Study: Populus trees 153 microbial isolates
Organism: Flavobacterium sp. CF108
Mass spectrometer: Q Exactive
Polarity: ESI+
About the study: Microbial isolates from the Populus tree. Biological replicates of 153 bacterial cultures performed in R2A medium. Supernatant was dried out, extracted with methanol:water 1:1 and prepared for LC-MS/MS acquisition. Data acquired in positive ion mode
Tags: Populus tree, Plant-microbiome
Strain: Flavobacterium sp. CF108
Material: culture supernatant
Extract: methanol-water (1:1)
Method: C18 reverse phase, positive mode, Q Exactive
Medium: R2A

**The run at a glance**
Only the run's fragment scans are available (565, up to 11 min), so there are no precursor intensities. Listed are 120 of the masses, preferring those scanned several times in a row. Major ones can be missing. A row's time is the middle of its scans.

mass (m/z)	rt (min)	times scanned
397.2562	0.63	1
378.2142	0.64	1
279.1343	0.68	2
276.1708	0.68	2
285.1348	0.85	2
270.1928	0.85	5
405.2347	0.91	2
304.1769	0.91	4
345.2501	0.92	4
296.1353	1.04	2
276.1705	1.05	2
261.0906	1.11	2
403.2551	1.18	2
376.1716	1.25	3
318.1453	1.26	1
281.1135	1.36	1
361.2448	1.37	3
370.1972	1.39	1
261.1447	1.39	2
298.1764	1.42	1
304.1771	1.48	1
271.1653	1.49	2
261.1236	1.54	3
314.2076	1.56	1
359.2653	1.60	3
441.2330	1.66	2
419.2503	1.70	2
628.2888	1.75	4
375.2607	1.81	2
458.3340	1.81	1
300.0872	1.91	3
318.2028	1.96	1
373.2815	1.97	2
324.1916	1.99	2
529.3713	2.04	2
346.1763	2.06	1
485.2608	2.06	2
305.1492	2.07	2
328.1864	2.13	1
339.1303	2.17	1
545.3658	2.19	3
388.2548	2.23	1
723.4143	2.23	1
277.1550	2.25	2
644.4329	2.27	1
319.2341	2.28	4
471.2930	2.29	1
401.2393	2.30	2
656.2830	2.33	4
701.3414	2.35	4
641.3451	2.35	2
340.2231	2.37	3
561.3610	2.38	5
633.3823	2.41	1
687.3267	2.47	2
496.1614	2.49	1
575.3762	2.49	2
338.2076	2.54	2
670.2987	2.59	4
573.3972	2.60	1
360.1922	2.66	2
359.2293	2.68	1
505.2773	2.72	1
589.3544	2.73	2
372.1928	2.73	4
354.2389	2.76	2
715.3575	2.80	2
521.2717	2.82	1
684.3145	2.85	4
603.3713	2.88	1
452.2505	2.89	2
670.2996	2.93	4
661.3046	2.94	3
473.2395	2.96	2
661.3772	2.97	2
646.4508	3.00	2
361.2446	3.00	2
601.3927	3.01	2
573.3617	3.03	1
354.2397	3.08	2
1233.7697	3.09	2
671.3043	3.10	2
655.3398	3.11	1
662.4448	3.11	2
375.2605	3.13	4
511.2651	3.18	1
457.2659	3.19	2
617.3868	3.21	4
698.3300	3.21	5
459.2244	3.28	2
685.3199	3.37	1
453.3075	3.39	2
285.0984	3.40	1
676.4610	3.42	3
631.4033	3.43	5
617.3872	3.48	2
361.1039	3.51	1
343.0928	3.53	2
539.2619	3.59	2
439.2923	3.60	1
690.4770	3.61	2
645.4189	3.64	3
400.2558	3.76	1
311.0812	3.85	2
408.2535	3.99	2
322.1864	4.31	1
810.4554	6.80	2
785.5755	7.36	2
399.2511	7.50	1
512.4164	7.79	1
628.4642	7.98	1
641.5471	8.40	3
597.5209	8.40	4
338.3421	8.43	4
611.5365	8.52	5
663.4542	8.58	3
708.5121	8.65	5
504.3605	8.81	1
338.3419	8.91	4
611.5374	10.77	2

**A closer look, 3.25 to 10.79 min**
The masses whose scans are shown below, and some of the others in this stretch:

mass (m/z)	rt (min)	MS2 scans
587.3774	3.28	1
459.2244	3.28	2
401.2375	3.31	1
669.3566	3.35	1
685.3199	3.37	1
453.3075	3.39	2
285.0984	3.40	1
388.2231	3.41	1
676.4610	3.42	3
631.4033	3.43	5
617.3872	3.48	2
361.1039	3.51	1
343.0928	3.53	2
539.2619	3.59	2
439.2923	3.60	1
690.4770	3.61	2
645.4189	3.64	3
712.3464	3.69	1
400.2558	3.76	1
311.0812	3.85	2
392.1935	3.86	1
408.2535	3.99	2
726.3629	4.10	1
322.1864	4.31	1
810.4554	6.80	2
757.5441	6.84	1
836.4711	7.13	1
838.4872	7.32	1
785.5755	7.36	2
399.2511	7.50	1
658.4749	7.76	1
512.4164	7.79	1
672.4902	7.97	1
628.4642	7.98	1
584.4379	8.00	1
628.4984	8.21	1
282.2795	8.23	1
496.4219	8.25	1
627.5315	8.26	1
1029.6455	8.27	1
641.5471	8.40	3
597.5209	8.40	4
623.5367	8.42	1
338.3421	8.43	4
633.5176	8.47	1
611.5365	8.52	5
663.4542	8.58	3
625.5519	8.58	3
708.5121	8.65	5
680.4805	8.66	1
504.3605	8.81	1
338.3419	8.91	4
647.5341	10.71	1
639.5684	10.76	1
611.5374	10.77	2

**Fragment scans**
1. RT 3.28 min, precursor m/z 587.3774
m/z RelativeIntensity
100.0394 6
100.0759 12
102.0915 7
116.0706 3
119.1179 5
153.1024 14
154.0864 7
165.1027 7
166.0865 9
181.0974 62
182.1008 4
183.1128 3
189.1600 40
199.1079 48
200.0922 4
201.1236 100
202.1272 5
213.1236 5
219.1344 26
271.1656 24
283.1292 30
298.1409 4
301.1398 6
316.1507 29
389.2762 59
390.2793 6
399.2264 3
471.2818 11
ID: By mass alone: 165.1027 C9H13N2O+, 154.0864 C8H12NO2+, 153.1024 C8H13N2O+, 102.0915 C5H12NO+, 100.0759 C5H10NO+, 100.0394 C4H6NO2+. Candidate ion formulas, none certain: C27H51N6O8+, score 0.33. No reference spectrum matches.

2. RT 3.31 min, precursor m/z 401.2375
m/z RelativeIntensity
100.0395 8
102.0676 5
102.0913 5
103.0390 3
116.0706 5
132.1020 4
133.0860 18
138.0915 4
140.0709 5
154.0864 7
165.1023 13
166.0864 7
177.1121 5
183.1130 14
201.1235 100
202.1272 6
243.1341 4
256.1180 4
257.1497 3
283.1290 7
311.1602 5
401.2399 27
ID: The ion is C18H33N4O6+. Estimated probability 1.00. Likely class: Macrolactams.
Fragment ions:
  m/z 100.0395 C4H6NO2+
  m/z 102.0913 C5H12NO+
  m/z 116.0706 C5H10NO2+
  m/z 132.1020 C6H14NO2+
  m/z 133.0860 C6H13O3+
  m/z 138.0915 C8H12NO+
  m/z 140.0709 C7H10NO2+
  m/z 154.0864 C8H12NO2+
  m/z 165.1023 C9H13N2O+
  m/z 166.0864 C9H12NO2+
  m/z 177.1121 C8H17O4+
  m/z 183.1130 C9H15N2O2+
  m/z 201.1235 C9H17N2O3+
  m/z 256.1180 C12H18NO5+
  m/z 283.1290 C13H19N2O5+
  m/z 311.1602 C15H23N2O5+ (C3H10N2O lost)
  m/z 401.2399 C18H33N4O6+ (precursor)

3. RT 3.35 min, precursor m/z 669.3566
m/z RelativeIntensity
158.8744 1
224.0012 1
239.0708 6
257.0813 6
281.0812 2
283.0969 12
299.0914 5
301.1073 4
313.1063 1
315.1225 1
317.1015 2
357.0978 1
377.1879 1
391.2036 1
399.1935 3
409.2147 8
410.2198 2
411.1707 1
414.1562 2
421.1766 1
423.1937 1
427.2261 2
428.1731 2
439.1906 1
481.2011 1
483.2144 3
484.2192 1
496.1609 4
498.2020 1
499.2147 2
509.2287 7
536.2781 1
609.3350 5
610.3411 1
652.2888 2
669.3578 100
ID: Mass differences fit C2H4O2 to 609.3350. Formula: undetermined. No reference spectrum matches.

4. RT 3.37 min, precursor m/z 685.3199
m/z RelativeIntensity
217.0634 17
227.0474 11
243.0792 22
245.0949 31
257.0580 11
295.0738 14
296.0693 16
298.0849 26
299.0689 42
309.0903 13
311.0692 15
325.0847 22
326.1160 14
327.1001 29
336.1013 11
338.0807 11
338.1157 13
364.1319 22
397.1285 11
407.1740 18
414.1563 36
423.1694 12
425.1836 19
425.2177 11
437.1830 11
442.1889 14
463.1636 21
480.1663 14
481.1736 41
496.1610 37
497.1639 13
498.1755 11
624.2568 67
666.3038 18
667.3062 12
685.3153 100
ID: Formula: undetermined. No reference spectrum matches.

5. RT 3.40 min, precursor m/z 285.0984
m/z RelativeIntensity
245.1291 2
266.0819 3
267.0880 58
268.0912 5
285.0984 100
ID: Likely formula C14H12N4O3 ([M+H]+, ion C14H13N4O3+). Estimated probability 0.86.
Fragment ions:
  m/z 267.0880 C14H11N4O2+ (H2O lost)
  m/z 285.0984 C14H13N4O3+ (precursor)

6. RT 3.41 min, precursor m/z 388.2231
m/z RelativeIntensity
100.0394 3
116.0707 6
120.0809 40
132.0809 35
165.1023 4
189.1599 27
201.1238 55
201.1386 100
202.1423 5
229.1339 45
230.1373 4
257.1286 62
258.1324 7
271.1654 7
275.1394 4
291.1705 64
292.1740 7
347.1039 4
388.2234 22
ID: Likely formula C21H29N3O4 ([M+H]+, ion C21H30N3O4+). Estimated probability 0.85. Likely class: Carboxylic acids and derivatives.
Fragment ions:
  m/z 116.0707 C5H10NO2+
  m/z 120.0809 C8H10N+
  m/z 132.0809 C9H10N+
  m/z 165.1023 C9H13N2O+
  m/z 189.1599 C9H21N2O2+
  m/z 201.1238 C9H17N2O3+
  m/z 201.1386 C13H17N2+
  m/z 229.1339 C14H17N2O+
  m/z 257.1286 C15H17N2O2+
  m/z 271.1654 C13H23N2O4+
  m/z 291.1705 C16H23N2O3+ (C5H7NO lost)
  m/z 388.2234 C21H30N3O4+ (precursor)

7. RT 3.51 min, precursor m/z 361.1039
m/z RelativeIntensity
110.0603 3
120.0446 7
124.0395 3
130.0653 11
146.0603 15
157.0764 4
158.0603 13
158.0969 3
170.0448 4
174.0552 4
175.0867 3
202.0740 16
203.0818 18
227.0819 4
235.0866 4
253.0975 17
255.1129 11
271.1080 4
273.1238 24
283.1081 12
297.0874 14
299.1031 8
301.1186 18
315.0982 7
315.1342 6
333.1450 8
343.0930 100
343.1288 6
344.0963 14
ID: The ion is C17H17N2O7+. Estimated probability 0.97.
Fragment ions:
  m/z 120.0446 C7H6NO+
  m/z 130.0653 C9H8N+
  m/z 146.0603 C9H8NO+
  m/z 157.0764 C10H9N2+
  m/z 158.0603 C10H8NO+
  m/z 170.0448 C7H8NO4+
  m/z 202.0740 C11H10N2O2+•
  m/z 203.0818 C11H11N2O2+
  m/z 227.0819 C13H11N2O2+
  m/z 235.0866 C15H11N2O+
  m/z 253.0975 C15H13N2O2+
  m/z 255.1129 C15H15N2O2+
  m/z 271.1080 C15H15N2O3+ (C2H2O4 lost)
  m/z 273.1238 C15H17N2O3+ (C2O4 lost)
  m/z 283.1081 C16H15N2O3+ (CH2O4 lost)
  m/z 297.0874 C16H13N2O4+ (CH2O2 + H2O lost)
  m/z 299.1031 C16H15N2O4+ (CH2O3 lost)
  m/z 315.0982 C16H15N2O5+ (CH2O2 lost)
  m/z 343.0930 C17H15N2O6+ (H2O lost)

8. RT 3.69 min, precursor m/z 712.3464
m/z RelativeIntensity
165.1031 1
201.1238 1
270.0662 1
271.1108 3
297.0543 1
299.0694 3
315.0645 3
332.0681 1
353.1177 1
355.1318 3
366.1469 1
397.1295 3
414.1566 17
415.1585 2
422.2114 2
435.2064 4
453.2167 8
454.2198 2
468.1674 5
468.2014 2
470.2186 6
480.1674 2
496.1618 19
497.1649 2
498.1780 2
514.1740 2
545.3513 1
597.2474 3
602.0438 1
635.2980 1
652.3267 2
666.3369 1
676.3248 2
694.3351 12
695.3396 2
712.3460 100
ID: Mass differences fit H2O to 694.3351, 2 H2O to 676.3248. Formula: undetermined. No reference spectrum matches.

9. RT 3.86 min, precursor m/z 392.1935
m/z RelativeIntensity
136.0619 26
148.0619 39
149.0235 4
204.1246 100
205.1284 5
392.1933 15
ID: Likely formula C18H25N5O5 ([M+H]+, ion C18H26N5O5+). Estimated probability 0.99. Likely class: Purine nucleosides.
Fragment ions:
  m/z 136.0619 C5H6N5+
  m/z 148.0619 C6H6N5+
  m/z 149.0235 C8H5O3+
  m/z 204.1246 C10H14N5+
  m/z 392.1933 C18H26N5O5+ (precursor)

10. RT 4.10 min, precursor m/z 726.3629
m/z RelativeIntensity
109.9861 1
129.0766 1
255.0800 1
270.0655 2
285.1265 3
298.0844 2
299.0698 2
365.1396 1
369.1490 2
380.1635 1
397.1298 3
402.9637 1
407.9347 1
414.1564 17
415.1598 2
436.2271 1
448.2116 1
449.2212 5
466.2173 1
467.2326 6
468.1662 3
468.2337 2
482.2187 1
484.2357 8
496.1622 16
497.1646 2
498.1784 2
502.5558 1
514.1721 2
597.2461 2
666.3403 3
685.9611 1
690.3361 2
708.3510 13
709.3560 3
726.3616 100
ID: Mass differences fit H2O to 708.3510, C2H4O2 to 666.3403. Formula: undetermined. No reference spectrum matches.

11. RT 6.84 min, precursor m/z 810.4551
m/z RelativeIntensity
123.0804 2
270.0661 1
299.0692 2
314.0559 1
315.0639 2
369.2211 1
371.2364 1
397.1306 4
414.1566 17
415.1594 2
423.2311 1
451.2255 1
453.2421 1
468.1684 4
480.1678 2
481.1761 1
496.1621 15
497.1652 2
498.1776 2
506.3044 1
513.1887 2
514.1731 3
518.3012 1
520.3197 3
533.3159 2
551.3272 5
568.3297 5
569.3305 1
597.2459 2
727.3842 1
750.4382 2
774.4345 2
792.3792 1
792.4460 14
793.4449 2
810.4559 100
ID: Mass differences fit H2O to 792.4460, 2 H2O to 774.4345. By mass alone: 123.0804 C8H11O+. Formula: undetermined. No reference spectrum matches.

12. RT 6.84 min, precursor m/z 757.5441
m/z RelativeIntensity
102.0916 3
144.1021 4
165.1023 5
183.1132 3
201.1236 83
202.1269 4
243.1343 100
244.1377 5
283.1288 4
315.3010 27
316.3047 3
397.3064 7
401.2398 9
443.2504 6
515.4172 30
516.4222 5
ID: Likely formula C38H72N6O9 ([M+H]+, ion C38H73N6O9+). Estimated probability 0.87. Likely class: Fatty Acyls.
Fragment ions:
  m/z 144.1021 C7H14NO2+
  m/z 165.1023 C9H13N2O+
  m/z 201.1236 C9H17N2O3+
  m/z 243.1343 C11H19N2O4+
  m/z 315.3010 C18H39N2O2+
  m/z 401.2398 C18H33N4O6+
  m/z 443.2504 C20H35N4O7+
  m/z 515.4172 C27H55N4O5+

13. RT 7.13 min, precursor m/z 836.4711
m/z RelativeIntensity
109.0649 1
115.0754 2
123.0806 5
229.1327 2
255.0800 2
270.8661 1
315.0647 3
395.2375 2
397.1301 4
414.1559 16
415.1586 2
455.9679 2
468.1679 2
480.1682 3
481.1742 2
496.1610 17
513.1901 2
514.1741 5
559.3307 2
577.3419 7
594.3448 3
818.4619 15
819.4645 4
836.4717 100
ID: Mass differences fit H2O to 818.4619. By mass alone: 123.0806 C8H11O+, 115.0754 C6H11O2+, 109.0649 C7H9O+. Formula: undetermined. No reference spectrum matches.

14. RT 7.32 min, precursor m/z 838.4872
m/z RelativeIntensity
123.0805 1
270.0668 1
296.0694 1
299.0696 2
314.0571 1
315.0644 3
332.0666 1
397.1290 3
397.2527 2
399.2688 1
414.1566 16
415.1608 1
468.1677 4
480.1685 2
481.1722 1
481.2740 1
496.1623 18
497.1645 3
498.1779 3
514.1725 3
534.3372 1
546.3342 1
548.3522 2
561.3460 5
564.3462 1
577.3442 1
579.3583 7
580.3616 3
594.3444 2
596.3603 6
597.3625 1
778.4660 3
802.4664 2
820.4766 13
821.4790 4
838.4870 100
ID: Mass differences fit H2O to 820.4766, C2H4O2 to 778.4660. By mass alone: 123.0805 C8H11O+. Formula: undetermined. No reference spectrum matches.

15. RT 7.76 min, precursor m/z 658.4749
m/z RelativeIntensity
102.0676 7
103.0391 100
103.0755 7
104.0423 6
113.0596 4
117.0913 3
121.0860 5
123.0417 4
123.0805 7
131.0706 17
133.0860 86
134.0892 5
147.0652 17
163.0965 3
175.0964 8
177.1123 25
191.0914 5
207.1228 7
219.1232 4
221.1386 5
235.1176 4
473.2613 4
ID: Likely formula C32H64O12 ([M+NH4]+, ion C32H68NO12+). Estimated probability 0.98. Likely class: Carboxylic acids and derivatives.
Fragment ions:
  m/z 103.0391 C4H7O3+
  m/z 103.0755 C5H11O2+
  m/z 121.0860 C5H13O3+
  m/z 123.0805 C8H11O+
  m/z 131.0706 C6H11O3+
  m/z 133.0860 C6H13O3+
  m/z 147.0652 C6H11O4+
  m/z 175.0964 C8H15O4+
  m/z 177.1123 C8H17O4+
  m/z 191.0914 C8H15O5+
  m/z 207.1228 C9H19O5+
  m/z 221.1386 C10H21O5+
  m/z 235.1176 C10H19O6+
Candidates for C32H64O12 [M+NH4]+, with the chance of each:
  CCCCCCCCCCCCOCCOCCOCCOCCOCCOCCOCCOCCOCCOCC(=O)O, p=0.16
  CCCCCCCCOCCOCCOCCOCCOCCOCCOCCOCCOCCOCC(=O)OC(C)(C)C, p=0.13
  CCCCCCCCCCCCOC(=O)COCCOCCOCCOCCOCCOCCOCCOCCOCCO (in silico), p=0.04
  not listed, p=0.67

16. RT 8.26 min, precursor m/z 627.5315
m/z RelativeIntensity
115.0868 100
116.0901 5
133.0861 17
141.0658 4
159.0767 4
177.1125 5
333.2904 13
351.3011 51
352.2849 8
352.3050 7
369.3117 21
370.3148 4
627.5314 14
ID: Likely formula C36H70N2O6 ([M+H]+, ion C36H71N2O6+). Estimated probability 0.88. Likely class: Carboxylic acids and derivatives.
Fragment ions:
  m/z 115.0868 C5H11N2O+
  m/z 333.2904 C21H37N2O+
  m/z 351.3011 C21H39N2O2+
  m/z 352.2849 C21H38NO3+
  m/z 369.3117 C21H41N2O3+
  m/z 627.5314 C36H71N2O6+ (precursor)

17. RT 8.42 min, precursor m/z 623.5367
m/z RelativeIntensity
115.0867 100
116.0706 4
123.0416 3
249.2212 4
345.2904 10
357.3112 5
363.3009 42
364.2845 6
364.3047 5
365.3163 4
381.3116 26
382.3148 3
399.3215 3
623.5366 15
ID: [M+H]+ of C37H70N2O5; a weak lead is CCCCCCCCCC=CCCCCCCCC(=O)OC(CCCCCC)CCCCCC(=O)NC(CCCN)C(=O)O or something close to it. Estimated probability 0.53. Likely class: Carboxylic acids and derivatives.
Fragment ions:
  m/z 115.0867 C5H11N2O+
  m/z 249.2212 C17H29O+
  m/z 357.3112 C20H41N2O3+
  m/z 363.3009 C22H39N2O2+
  m/z 364.2845 C22H38NO3+
  m/z 365.3163 C22H41N2O2+
  m/z 381.3116 C22H41N2O3+
  m/z 623.5366 C37H71N2O5+ (precursor)

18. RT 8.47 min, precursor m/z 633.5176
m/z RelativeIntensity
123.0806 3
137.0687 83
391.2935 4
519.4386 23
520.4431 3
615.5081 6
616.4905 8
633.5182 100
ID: Likely formula C36H70N2O5 ([M+Na]+, ion C36H70N2NaO5+). Estimated probability 0.98. Likely class: Carboxylic acids and derivatives.
Fragment ions:
  m/z 137.0687 C5H10N2NaO+
  m/z 391.2935 C21H40N2NaO3+
  m/z 519.4386 C31H60NaO4+
  m/z 615.5081 C36H68N2NaO4+ (H2O lost)
  m/z 616.4905 C36H67NNaO5+ (NH3 lost)
  m/z 633.5182 C36H70N2NaO5+ (precursor)
Candidates for C36H70N2O5 [M+Na]+, with the chance of each:
  CCCCCCCCCCCCCC(CC(=O)NC(CCCN)C(=O)O)OC(=O)CCCCCCCCCCCC(C)C (in silico), p=0.07
  CC(C)CCCCCCCCCCCC(=O)OC(CCCCCCCCCCC(C)C)CC(=O)NC(CCCN)C(=O)O (in silico), p=0.06
  NAOrn 15:0/16:0, CCCCCCCCCCCCCCC(=O)OC(CCCCCCCC)CCCCCCC(=O)NC(CCCN)C(=O)O, p=0.04
  not listed, p=0.83

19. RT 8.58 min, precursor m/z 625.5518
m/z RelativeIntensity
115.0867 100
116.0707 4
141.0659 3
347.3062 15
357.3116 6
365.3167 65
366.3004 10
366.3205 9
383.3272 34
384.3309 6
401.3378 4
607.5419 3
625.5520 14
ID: Likely formula C37H72N2O5 ([M+H]+, ion C37H73N2O5+). Estimated probability 1.00. Likely class: Carboxylic acids and derivatives.
Fragment ions:
  m/z 115.0867 C5H11N2O+
  m/z 357.3116 C20H41N2O3+
  m/z 365.3167 C22H41N2O2+
  m/z 366.3004 C22H40NO3+
  m/z 383.3272 C22H43N2O3+
  m/z 401.3378 C22H45N2O4+
  m/z 625.5520 C37H73N2O5+ (precursor)
Candidates for C37H72N2O5 [M+H]+, with the chance of each:
  Ornithine-containing lipid, CC(C)CCCCCCCCCCCC(=O)OC(CCCCCCCCCCCC(C)C)CC(=O)NC(CCCN)C(=O)O, p=0.13
  not listed, p=0.87

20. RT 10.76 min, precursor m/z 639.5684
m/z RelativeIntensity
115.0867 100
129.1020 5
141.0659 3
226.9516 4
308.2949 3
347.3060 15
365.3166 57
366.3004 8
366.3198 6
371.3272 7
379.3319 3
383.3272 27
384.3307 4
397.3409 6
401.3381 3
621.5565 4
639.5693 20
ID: [M+H]+ of C38H74N2O5; a weak lead is CCCCCCCCCCCCCC(=O)OC(CCCCCCCCCC)CCCCCCCC(=O)NC(CCCN)C(=O)O or something close to it. Estimated probability 0.52. Likely class: Carboxylic acids and derivatives.
Fragment ions:
  m/z 115.0867 C5H11N2O+
  m/z 129.1020 C6H13N2O+
  m/z 347.3060 C22H39N2O+
  m/z 365.3166 C22H41N2O2+
  m/z 366.3004 C22H40NO3+
  m/z 371.3272 C21H43N2O3+
  m/z 383.3272 C22H43N2O3+
  m/z 621.5565 C38H73N2O4+ (H2O lost)
  m/z 639.5693 C38H75N2O5+ (precursor)

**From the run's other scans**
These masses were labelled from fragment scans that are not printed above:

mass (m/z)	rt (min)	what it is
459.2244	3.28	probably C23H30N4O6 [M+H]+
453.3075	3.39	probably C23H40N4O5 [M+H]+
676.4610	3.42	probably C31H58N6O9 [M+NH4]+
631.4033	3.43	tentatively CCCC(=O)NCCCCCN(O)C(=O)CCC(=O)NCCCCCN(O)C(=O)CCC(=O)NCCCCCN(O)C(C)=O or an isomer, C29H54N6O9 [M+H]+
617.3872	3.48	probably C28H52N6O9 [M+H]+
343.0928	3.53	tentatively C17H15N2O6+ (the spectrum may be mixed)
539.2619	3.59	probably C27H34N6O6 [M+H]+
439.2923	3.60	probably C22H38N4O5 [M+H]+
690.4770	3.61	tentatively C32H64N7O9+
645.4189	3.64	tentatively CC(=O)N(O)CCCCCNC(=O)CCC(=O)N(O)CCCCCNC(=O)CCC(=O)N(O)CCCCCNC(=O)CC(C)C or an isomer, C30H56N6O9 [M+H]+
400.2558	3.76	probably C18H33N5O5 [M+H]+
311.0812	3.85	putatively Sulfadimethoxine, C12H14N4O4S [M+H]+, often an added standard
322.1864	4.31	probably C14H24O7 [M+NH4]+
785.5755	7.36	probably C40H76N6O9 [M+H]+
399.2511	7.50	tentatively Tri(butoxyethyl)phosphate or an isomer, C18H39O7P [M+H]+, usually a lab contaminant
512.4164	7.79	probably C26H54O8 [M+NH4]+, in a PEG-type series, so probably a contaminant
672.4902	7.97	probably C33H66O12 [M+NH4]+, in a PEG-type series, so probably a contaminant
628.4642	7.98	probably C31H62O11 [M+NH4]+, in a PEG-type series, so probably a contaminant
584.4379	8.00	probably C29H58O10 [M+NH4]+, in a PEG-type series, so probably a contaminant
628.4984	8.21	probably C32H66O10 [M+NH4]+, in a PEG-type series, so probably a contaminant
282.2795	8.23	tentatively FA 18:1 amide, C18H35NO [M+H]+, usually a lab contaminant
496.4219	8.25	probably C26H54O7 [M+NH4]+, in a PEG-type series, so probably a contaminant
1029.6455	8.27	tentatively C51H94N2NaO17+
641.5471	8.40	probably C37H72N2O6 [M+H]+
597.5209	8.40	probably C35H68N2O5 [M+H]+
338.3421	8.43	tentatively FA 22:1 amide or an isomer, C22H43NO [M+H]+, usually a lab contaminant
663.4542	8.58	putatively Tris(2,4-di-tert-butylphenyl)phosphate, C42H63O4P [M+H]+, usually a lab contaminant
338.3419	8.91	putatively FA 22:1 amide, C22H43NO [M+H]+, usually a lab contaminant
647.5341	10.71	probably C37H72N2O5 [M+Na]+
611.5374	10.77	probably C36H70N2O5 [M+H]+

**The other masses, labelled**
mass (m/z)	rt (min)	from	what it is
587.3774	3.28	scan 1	no label
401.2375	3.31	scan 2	C18H33N4O6+
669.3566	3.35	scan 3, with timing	probably [M+K]+ of the molecule that gives 631.4033 (C29H54N6O9)
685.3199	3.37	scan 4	no label
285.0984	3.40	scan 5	probably C14H12N4O3 [M+H]+
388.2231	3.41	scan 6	probably C21H29N3O4 [M+H]+
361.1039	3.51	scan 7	C17H17N2O7+
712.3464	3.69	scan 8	no label
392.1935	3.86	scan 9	probably C18H25N5O5 [M+H]+
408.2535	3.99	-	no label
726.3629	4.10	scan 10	no label
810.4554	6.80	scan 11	no label
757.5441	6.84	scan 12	probably C38H72N6O9 [M+H]+
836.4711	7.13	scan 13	no label
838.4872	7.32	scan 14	no label
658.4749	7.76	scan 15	probably C32H64O12 [M+NH4]+
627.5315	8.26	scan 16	probably C36H70N2O6 [M+H]+
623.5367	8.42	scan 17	tentatively CCCCCCCCCC=CCCCCCCCC(=O)OC(CCCCCC)CCCCCC(=O)NC(CCCN)C(=O)O or an isomer, C37H70N2O5 [M+H]+
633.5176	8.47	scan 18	probably C36H70N2O5 [M+Na]+
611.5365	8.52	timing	probably [M+H]+ of the molecule that gives 633.5176 (C36H70N2O5)
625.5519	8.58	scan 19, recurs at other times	probably C37H72N2O5 [M+H]+ (perhaps background, or a peak's tail)
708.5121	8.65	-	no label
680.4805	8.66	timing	probably [M+NH4]+ of the molecule that gives 663.4542 (putatively Tris(2,4-di-tert-butylphenyl)phosphate), usually a lab contaminant
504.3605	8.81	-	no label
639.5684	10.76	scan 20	tentatively CCCCCCCCCCCCCC(=O)OC(CCCCCCCCCC)CCCCCCCC(=O)NC(CCCN)C(=O)O or an isomer, C38H74N2O5 [M+H]+

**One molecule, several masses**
- At 3.43 min, 2 masses probably come from one molecule, tentatively CCCC(=O)NCCCCCN(O)C(=O)CCC(=O)NCCCCCN(O)C(=O)CCC(=O)NCCCCCN(O)C(C)=O or an isomer (C29H54N6O9): 631.4033 [M+H]+ and 669.3566 [M+K]+.
- At 8.47 min, 2 masses probably come from one molecule, C36H70N2O5: 633.5176 [M+Na]+ and 611.5365 [M+H]+.
- At 8.58 min, 2 masses probably come from one molecule, putatively Tris(2,4-di-tert-butylphenyl)phosphate (C42H63O4P), usually a lab contaminant: 663.4542 [M+H]+ and 680.4805 [M+NH4]+.